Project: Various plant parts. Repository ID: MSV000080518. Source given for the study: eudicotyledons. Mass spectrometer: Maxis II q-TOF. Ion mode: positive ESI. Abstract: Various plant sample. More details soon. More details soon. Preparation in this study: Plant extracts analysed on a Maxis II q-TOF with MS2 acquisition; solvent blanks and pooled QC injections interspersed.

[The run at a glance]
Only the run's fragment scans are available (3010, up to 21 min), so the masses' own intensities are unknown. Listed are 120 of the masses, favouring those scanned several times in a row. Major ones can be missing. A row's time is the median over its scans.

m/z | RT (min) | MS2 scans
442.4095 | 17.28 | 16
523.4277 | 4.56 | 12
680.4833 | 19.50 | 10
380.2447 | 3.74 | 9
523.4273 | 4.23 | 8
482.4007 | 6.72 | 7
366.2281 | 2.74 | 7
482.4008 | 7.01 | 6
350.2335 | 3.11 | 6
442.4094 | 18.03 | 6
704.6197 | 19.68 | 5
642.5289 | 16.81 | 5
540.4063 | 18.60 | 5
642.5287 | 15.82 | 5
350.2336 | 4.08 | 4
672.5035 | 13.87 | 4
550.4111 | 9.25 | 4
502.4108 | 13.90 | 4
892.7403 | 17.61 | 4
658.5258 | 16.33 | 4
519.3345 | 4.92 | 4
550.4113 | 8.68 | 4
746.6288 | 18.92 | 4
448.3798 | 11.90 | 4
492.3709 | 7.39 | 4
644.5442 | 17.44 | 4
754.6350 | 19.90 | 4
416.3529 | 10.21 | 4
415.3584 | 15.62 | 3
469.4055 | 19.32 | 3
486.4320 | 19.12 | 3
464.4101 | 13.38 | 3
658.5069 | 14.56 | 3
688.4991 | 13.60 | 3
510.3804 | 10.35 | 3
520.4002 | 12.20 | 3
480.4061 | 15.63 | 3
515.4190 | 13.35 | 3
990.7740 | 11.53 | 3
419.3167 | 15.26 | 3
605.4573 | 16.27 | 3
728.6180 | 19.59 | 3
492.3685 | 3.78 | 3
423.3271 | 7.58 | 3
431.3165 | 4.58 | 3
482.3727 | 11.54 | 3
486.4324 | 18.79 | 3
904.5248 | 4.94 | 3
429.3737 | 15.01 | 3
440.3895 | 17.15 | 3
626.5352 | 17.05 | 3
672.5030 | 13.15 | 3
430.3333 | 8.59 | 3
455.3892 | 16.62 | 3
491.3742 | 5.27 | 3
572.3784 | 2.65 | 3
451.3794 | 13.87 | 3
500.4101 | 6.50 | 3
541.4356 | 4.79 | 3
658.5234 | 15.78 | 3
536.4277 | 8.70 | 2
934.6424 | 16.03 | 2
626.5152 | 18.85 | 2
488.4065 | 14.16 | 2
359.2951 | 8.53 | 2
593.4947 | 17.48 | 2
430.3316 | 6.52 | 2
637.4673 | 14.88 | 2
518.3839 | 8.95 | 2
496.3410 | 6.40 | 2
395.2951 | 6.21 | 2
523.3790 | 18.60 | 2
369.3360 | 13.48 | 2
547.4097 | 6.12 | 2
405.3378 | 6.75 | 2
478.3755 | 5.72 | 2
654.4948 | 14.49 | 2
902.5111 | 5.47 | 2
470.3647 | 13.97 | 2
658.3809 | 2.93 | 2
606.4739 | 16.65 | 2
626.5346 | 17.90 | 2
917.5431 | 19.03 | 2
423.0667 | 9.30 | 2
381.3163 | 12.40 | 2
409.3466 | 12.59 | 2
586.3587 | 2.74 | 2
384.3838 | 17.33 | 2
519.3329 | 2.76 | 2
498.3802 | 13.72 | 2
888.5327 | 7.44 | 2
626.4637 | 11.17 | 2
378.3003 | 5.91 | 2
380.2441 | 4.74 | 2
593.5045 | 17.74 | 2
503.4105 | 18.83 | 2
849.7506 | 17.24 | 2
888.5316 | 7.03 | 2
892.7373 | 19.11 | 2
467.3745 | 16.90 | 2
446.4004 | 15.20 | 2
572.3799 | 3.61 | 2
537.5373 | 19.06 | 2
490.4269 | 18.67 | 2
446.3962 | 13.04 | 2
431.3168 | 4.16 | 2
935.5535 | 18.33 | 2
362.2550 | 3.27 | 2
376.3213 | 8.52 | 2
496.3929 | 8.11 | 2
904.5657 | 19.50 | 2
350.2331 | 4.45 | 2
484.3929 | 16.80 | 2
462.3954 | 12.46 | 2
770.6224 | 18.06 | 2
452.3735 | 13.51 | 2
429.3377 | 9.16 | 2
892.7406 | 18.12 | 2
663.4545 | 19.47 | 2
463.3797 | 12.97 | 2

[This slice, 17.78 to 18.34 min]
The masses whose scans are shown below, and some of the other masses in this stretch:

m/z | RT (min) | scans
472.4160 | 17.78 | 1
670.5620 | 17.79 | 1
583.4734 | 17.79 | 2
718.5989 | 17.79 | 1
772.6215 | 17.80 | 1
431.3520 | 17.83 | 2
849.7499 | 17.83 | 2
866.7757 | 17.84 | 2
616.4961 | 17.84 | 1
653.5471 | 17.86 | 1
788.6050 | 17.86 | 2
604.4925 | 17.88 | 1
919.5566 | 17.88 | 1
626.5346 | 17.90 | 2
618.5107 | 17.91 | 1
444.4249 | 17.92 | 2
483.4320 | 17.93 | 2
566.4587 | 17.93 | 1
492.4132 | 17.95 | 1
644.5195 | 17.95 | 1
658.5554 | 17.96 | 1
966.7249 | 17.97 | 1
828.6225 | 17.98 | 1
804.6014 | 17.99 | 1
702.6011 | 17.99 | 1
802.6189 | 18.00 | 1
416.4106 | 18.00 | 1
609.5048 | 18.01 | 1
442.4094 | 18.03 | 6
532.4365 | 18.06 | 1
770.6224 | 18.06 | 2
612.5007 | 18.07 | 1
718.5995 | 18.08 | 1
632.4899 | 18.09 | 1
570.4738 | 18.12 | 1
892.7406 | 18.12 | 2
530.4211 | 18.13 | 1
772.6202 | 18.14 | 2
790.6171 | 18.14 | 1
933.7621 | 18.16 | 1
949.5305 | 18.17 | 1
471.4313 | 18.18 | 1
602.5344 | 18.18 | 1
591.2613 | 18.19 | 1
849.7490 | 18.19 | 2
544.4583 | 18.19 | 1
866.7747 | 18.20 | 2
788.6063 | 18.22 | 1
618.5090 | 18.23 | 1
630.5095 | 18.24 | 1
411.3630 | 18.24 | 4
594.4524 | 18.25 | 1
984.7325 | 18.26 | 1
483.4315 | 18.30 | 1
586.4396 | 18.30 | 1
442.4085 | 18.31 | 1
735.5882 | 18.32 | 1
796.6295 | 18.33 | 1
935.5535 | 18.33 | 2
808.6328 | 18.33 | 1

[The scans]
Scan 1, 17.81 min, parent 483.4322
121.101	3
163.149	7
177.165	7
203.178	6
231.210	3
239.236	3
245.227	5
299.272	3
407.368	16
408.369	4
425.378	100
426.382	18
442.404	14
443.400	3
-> Ion formula probably C32H55N2O+. (p = 0.55).
Annotated peaks:
  245.227 C18H29+
  407.368 C30H47+ (loss of C2H8N2O)
  425.378 C30H49O+ (loss of C2H6N2)
  442.404 C30H52NO+ (loss of C2H3N)

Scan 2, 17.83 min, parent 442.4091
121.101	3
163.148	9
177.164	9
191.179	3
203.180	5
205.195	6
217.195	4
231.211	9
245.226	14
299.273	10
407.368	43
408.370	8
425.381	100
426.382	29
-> Losses from the precursor: NH3 to 425.381.

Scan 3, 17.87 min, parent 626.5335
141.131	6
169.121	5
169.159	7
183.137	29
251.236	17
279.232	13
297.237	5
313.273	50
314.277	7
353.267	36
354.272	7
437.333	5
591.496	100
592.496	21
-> Ion formula C37H72NO6+; adduct and structure open. (p = 1.00). Class: Glycerolipids.
Annotated peaks:
  169.121 C10H17O2+
  169.159 C11H21O+
  251.236 C17H31O+
  279.232 C18H31O2+
  313.273 C19H37O3+
  353.267 C21H37O4+
  591.496 C37H67O5+ (loss of H2O + NH3)
  592.496 C36H66NO5+

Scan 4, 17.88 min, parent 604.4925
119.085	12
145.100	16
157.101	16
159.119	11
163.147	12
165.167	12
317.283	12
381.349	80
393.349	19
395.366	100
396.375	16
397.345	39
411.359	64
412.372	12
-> Small ions: 157.101 C12H13+, 119.085 C9H11+.

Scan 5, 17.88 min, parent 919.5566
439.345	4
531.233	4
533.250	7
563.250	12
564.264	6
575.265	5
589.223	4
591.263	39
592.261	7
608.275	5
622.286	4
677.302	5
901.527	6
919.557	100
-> No annotation.

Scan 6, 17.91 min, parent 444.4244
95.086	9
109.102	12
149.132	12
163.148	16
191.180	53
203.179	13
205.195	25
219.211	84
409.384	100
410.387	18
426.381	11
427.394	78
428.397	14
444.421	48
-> Small ions: 109.102 C8H13+, 95.086 C7H11+.

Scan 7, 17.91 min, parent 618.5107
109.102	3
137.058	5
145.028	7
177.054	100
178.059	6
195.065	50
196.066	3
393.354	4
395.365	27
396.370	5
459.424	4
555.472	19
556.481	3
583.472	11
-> Ion formula probably C38H68NO5+. (p = 0.82).
Annotated peaks:
  145.028 C9H5O2+
  177.054 C10H9O3+
  195.065 C10H11O4+
  395.365 C29H47+
  583.472 C38H63O4+ (loss of H2O + NH3)

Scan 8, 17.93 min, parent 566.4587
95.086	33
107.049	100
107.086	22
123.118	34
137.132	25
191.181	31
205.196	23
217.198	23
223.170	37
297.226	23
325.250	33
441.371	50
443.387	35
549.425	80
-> Ion formula probably C37H60NO3+.

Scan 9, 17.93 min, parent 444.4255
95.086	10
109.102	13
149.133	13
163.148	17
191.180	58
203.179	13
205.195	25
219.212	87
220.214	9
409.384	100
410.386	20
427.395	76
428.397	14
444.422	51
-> Small ions: 109.102 C8H13+, 95.086 C7H11+.

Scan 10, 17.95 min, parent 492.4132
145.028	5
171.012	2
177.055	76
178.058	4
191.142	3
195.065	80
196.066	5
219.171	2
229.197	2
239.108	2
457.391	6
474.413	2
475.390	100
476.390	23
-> Formula candidates: C27H55N3NaO3+ 0.16.

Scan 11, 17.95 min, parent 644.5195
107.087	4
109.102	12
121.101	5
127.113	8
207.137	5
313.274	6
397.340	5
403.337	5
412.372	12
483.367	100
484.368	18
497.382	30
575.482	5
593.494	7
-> Small ions: 127.113 C8H15O+, 109.102 C8H13+.

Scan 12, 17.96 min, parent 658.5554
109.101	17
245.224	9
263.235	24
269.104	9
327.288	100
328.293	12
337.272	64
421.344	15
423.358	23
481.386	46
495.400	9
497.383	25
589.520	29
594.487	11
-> Small ions: 109.101 C8H13+.

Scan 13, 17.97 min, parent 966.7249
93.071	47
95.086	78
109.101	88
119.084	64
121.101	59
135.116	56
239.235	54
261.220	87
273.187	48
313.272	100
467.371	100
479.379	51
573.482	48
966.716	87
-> Small ions: 109.101 C8H13+, 95.086 C7H11+.

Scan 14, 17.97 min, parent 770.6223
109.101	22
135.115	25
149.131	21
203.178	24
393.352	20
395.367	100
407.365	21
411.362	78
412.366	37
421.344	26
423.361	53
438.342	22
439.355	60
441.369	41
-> Small ions: 109.101 C8H13+.

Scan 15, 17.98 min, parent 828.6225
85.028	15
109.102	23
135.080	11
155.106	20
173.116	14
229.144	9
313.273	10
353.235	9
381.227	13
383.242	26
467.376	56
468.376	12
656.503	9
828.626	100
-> Small ions: 109.102 C8H13+, 85.028 C4H5O2+.

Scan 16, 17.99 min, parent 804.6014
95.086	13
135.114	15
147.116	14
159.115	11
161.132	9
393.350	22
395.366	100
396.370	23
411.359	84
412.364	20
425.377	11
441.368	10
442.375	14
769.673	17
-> Small ions: 95.086 C7H11+.

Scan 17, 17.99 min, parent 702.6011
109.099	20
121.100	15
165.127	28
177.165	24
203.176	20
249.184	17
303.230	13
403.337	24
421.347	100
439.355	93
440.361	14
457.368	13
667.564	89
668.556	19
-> Losses from the precursor: H2O + NH3 to 667.564.

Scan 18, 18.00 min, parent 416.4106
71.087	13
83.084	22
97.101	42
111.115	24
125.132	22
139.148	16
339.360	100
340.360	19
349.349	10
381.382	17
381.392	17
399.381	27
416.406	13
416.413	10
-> Ion formula probably C25H54NO3+.

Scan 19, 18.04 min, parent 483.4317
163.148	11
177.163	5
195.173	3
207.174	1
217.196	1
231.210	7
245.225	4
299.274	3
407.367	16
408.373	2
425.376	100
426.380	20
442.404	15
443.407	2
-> Ion formula probably C32H55N2O+. (p = 0.55).
Annotated peaks:
  177.163 C13H21+
  231.210 C17H27+
  407.367 C30H47+ (loss of C2H8N2O)
  425.376 C30H49O+ (loss of C2H6N2)
  442.404 C30H52NO+ (loss of C2H3N)

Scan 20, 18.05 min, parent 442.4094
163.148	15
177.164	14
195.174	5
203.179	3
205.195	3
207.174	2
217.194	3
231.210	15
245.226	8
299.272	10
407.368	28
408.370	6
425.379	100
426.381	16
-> Formula candidates: C27H56NOS+ 0.17.

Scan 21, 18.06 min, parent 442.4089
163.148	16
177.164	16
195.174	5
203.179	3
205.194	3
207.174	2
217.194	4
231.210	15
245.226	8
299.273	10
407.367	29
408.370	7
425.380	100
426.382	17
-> Formula candidates: C27H56NOS+ 0.21.

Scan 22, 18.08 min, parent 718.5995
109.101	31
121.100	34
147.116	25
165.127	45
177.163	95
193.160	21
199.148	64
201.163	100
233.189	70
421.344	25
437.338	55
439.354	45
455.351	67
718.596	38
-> Ion C44H80NO6+, likely [M+NH4]+ of C44H76O6; structure open. (p = 0.84).
Annotated peaks:
  109.101 C8H13+
  165.127 C11H17O+
  177.163 C13H21+
  199.148 C15H19+
  201.163 C15H21+
  233.189 C16H25O+
  718.596 C44H80NO6+ (precursor)

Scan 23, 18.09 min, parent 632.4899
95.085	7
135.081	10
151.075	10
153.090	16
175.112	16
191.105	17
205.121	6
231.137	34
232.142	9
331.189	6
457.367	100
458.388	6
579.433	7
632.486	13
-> Small ions: 135.081 C9H11O+, 95.085 C7H11+.

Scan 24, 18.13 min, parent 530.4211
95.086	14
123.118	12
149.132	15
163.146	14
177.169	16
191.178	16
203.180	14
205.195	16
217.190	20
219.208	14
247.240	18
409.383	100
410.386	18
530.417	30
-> Small ions: 95.086 C7H11+.

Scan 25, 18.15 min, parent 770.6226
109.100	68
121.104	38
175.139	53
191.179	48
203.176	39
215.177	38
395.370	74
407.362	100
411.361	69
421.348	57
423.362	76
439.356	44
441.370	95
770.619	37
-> Unassigned.

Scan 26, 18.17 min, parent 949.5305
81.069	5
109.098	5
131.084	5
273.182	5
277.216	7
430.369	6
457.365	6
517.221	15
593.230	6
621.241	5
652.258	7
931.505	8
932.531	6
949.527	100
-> Unassigned.

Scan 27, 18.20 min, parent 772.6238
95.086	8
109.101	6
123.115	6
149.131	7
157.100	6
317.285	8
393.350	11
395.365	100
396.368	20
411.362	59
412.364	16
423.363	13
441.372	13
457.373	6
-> Small ions: 157.100 C12H13+, 109.101 C8H13+, 95.086 C7H11+.

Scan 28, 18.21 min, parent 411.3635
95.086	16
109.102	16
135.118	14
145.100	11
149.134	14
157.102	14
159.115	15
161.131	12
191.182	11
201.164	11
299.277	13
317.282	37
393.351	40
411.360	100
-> Losses from the precursor: H2O to 393.351. Small ions: 157.102 C12H13+, 109.102 C8H13+, 95.086 C7H11+.

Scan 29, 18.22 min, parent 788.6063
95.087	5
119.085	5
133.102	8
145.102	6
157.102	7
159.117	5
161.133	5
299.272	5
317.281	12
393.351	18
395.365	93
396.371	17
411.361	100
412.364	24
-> Small ions: 145.102 C11H13+, 119.085 C9H11+.

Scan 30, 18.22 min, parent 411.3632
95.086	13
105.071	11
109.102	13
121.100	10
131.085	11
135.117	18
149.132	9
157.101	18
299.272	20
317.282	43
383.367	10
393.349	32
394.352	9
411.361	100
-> Ion formula C29H47O+; adduct and structure open. (p = 0.99).
Annotated peaks:
  95.086 C7H11+
  131.085 C10H11+
  157.101 C12H13+
  299.272 C22H35+
  383.367 C28H47+ (loss of CO)
  393.349 C29H45+ (loss of H2O)
  411.361 C29H47O+ (precursor)

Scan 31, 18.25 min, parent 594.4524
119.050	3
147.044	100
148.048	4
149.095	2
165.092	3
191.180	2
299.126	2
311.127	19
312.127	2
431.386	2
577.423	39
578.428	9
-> Ion C38H60NO4+, likely [M+NH4]+ of C38H56O4; structure open. (p = 0.96). Class: Prenol lipids.
Candidates for C38H56O4 [M+NH4]+, with the chance of each:
  Cc1c(C)c2c(c(C)c1OC(=O)C=Cc1ccc(O)cc1)CCC(C)(CCCC(C)CCCC(C)CCCC(C)C)O2 (in silico) (0.16)
  not listed (0.84)
Annotated peaks:
  147.044 C9H7O2+
  311.127 C19H19O4+
  577.423 C38H57O4+ (loss of NH3)

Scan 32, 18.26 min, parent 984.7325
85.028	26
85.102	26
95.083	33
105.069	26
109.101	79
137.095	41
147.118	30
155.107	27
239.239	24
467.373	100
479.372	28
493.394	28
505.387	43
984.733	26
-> Small ions: 155.107 C9H15O2+, 109.101 C8H13+, 85.028 C4H5O2+.

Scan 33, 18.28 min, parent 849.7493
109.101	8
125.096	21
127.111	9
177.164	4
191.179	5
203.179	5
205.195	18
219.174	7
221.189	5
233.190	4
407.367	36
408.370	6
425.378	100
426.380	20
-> Ion formula C60H97O2+; adduct and structure open. A better scan would help confirm this. (p = 0.94).
Annotated peaks:
  109.101 C8H13+
  125.096 C8H13O+
  127.111 C8H15O+
  177.164 C13H21+
  191.179 C14H23+
  203.179 C15H23+
  205.195 C15H25+
  219.174 C15H23O+
  221.189 C15H25O+
  233.190 C16H25O+
  407.367 C30H47+
  425.378 C30H49O+

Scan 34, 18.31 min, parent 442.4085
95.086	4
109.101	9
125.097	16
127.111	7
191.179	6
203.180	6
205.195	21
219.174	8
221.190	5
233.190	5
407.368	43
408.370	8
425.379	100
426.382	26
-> Small ions: 125.097 C8H13O+, 109.101 C8H13+.

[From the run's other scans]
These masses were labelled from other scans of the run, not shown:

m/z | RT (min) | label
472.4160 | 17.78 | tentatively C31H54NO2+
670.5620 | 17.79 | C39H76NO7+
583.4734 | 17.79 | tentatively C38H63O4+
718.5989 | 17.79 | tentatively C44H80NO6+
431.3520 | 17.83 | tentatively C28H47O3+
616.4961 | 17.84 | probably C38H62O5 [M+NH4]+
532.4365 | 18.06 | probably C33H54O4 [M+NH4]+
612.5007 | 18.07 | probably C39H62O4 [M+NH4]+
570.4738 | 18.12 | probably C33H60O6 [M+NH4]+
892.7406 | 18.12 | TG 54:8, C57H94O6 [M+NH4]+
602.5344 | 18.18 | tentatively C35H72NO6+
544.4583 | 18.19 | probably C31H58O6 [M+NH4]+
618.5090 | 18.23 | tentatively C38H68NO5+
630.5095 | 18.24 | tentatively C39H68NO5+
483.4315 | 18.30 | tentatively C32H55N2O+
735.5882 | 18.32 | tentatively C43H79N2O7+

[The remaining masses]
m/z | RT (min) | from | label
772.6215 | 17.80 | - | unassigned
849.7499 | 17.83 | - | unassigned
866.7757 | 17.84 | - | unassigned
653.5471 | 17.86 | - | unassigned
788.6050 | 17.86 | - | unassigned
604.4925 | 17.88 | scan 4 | unassigned
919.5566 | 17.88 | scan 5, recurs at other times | unassigned (perhaps background, or a peak's tail)
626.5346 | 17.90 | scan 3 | C37H72NO6+
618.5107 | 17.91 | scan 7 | tentatively C38H68NO5+
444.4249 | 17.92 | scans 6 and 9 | unassigned
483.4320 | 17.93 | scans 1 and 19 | tentatively C32H55N2O+
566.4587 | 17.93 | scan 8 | tentatively C37H60NO3+
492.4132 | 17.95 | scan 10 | unassigned
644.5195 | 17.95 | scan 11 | unassigned
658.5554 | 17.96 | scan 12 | unassigned
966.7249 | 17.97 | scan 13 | unassigned
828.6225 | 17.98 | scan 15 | unassigned
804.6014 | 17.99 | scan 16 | unassigned
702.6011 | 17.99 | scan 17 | unassigned
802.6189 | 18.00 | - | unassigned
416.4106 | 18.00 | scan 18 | tentatively C25H54NO3+
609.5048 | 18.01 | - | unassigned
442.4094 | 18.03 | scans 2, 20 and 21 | unassigned
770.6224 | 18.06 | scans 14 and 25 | unassigned
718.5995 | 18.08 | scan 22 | probably C44H76O6 [M+NH4]+
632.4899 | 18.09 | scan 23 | unassigned
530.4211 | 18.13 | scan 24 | unassigned
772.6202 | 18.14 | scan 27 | unassigned
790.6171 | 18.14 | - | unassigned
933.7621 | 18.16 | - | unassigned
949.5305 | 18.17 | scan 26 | unassigned
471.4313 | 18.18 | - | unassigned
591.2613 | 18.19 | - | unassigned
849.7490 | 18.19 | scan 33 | probably C60H97O2+
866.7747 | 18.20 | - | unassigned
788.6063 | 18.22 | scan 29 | unassigned
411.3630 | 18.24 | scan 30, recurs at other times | C29H47O+ (perhaps background, or a peak's tail)
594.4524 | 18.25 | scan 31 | probably C38H56O4 [M+NH4]+
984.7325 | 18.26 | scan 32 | unassigned
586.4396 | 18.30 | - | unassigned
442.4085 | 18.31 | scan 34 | unassigned
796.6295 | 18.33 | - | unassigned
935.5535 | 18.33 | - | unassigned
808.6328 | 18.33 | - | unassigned